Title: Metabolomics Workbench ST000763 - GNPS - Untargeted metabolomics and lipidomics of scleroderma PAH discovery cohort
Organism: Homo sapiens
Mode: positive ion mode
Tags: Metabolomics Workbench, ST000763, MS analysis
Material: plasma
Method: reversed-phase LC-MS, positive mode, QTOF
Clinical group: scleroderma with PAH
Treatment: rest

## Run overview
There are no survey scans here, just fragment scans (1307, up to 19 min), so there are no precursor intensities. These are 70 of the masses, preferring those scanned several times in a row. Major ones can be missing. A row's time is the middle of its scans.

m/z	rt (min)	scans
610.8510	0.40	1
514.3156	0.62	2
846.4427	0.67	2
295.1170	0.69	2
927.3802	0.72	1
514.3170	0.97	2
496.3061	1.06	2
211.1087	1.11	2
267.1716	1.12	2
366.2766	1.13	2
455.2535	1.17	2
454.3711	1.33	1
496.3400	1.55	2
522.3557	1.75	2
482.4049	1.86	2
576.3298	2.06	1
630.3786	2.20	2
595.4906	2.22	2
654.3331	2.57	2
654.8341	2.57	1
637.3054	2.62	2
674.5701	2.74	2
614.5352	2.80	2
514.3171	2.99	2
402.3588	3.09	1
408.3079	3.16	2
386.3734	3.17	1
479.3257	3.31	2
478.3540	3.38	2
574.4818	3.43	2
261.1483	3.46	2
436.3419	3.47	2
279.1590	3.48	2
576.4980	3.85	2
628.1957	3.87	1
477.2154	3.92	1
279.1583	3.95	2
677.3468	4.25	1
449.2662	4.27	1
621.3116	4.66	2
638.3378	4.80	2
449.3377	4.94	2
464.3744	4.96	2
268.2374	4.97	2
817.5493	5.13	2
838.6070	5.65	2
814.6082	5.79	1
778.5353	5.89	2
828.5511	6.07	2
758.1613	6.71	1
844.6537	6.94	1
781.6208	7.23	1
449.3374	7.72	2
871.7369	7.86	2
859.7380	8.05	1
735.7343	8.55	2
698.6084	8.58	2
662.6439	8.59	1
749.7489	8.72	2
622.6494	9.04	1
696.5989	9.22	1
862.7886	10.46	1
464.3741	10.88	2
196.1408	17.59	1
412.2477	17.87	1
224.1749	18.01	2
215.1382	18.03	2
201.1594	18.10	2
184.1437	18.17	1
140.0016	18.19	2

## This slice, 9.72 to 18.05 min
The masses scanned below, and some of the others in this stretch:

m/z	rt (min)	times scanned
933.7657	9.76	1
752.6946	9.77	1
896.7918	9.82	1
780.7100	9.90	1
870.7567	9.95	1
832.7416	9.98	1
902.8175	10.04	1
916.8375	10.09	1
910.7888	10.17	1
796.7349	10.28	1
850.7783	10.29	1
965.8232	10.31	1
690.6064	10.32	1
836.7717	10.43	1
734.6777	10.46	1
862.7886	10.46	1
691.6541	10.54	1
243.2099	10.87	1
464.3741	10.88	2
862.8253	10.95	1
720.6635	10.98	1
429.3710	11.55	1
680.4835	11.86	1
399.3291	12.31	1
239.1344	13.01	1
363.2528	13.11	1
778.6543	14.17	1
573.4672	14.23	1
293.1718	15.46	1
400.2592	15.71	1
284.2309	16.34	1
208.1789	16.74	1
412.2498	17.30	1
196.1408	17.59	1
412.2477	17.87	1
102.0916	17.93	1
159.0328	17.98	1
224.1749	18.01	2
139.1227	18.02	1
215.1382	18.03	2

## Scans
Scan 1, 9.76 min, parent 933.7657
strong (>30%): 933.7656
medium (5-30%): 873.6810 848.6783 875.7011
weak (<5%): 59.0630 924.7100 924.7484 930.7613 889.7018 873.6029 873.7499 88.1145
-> The ion is C59H101N2O6+. This ion alone may not settle the call. (p = 0.96)

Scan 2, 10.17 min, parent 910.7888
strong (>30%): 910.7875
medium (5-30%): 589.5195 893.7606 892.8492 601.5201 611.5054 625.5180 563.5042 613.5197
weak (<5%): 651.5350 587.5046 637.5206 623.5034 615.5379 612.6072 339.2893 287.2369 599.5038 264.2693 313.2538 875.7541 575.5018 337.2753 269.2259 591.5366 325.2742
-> Lipid: TG 55:6 (C58H100O6, [M+NH4]+).

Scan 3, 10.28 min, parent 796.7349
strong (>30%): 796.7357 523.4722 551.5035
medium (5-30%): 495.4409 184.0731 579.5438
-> Ion C49H98NO6+, likely [M+NH4]+ of C49H94O6; structure open. (p = 0.97) Class: Glycerolipids.

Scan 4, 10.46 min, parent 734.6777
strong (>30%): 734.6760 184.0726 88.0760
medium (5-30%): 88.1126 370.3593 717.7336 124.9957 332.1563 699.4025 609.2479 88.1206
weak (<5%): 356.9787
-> Fragments with one fitting formula: 88.1126 C5H14N+, 88.0760 C4H10NO+. No formula scored well. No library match.

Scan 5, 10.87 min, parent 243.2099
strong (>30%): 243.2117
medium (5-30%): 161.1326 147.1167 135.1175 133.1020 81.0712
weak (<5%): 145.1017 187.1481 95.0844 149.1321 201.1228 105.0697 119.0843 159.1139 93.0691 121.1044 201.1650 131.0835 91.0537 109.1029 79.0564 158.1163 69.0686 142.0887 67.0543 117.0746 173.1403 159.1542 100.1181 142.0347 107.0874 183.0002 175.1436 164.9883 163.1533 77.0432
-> The ion is C18H27+. (p = 1.00)

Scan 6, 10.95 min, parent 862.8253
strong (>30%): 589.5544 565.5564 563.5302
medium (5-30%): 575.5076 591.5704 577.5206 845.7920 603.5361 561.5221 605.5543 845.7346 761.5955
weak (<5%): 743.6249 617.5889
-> The ion is C55H108NO5+. (p = 1.00) Class: Glycerolipids.

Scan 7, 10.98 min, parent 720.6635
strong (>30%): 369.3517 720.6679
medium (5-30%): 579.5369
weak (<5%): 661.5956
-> The ion is C49H86NO2+. (p = 1.00) Class: Steroids and steroid derivatives.

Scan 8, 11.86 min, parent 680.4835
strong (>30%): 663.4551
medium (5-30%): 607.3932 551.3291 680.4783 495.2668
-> Mass differences fit NH3 to 663.4551. [M+NH4]+ of C42H63O4P, probably Tris(2,4-di-tert-butylphenyl)phosphate, CC(C)(C)c1ccc(OP(=O)(Oc2ccc(C(C)(C)C)cc2C(C)(C)C)Oc2ccc(C(C)(C)C)cc2C(C)(C)C)c(C(C)(C)C)c1. (p = 0.73). Class: Organic phosphoric acids and derivatives.
Chance of each structure for C42H63O4P [M+NH4]+:
  Tris(2,4-di-tert-butylphenyl)phosphate, CC(C)(C)c1ccc(OP(=O)(Oc2ccc(C(C)(C)C)cc2C(C)(C)C)Oc2ccc(C(C)(C)C)cc2C(C)(C)C)c(C(C)(C)C)c1, p=0.73
  tris(3,5-ditert-butylphenyl) phosphate, CC(C)(C)c1cc(OP(=O)(Oc2cc(C(C)(C)C)cc(C(C)(C)C)c2)Oc2cc(C(C)(C)C)cc(C(C)(C)C)c2)cc(C(C)(C)C)c1, p=0.04
  something else, p=0.23

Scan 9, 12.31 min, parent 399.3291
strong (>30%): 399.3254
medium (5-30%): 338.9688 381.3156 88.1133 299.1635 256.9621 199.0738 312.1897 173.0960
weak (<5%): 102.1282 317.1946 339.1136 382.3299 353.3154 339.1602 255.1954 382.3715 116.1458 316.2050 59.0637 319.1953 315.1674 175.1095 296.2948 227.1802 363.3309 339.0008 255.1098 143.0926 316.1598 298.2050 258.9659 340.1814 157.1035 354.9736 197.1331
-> Fragments with one fitting formula: 102.1282 C6H16N+, 88.1133 C5H14N+. No formula scored well. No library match.

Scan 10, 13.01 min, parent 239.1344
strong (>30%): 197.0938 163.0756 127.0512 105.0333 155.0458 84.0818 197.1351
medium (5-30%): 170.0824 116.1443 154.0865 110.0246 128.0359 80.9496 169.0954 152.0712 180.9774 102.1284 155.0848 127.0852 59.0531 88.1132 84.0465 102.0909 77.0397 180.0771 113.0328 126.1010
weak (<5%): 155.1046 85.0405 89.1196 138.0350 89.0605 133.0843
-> Fragments with one fitting formula: 84.0818 C5H10N+. Commonly read as 84.0818 (lysine or pipecolate immonium), though other structures fit. No formula scored well. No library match.

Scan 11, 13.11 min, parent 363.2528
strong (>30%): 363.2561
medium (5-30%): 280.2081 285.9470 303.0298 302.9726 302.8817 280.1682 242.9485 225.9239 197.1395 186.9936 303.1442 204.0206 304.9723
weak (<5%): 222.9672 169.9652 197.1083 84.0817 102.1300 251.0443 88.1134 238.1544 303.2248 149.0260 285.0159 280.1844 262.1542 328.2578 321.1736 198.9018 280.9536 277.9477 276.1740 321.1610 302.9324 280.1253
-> Fragments with one fitting formula: 88.1134 C5H14N+, 84.0817 C5H10N+. Commonly read as 84.0817 (lysine or pipecolate immonium), though other structures fit. No formula scored well. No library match.

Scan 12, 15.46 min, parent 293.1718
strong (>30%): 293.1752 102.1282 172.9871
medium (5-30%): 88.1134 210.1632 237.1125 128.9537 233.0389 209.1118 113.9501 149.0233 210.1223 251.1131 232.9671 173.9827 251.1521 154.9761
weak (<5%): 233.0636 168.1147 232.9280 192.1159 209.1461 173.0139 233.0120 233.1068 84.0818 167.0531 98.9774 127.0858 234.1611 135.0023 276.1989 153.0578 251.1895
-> Fragments with one fitting formula: 102.1282 C6H16N+, 88.1134 C5H14N+, 84.0818 C5H10N+. No formula scored well. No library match.

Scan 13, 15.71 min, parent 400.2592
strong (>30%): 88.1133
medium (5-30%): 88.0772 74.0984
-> Fragments with one fitting formula: 88.1133 C5H14N+. Ranked ion formulas (unconfirmed): C23H34N3O3+, score 0.09. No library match.

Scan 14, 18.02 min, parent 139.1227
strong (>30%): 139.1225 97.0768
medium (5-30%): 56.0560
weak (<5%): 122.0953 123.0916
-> Ion C8H15N2+, likely [M+H]+ of C8H14N2; structure open. (p = 0.89)

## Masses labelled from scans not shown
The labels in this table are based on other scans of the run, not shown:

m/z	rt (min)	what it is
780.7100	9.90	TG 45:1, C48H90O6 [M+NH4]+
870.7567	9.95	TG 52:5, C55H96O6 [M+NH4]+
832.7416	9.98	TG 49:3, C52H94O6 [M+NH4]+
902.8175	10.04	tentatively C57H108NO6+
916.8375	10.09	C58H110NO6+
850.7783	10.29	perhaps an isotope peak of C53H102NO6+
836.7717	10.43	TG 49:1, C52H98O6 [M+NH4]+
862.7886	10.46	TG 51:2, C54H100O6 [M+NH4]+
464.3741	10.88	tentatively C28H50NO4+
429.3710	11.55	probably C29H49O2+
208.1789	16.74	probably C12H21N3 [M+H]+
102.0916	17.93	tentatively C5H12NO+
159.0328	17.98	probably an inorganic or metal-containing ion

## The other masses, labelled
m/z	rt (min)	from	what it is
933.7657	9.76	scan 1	probably C59H101N2O6+
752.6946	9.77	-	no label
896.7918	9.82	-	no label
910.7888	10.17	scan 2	TG 55:6, C58H100O6 [M+NH4]+
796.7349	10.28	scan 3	probably C49H94O6 [M+NH4]+
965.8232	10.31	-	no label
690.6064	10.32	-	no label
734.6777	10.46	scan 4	no label
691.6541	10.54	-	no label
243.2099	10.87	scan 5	C18H27+
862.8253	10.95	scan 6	C55H108NO5+
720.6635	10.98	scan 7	C49H86NO2+
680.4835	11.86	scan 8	likely Tris(2,4-di-tert-butylphenyl)phosphate, C42H63O4P [M+NH4]+, usually a lab contaminant
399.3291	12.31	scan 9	no label
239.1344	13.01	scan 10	no label
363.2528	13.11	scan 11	no label
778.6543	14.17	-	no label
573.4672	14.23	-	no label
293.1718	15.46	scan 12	no label
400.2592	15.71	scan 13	no label
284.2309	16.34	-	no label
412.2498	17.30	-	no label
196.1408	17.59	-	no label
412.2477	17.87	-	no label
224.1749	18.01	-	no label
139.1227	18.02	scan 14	probably C8H14N2 [M+H]+
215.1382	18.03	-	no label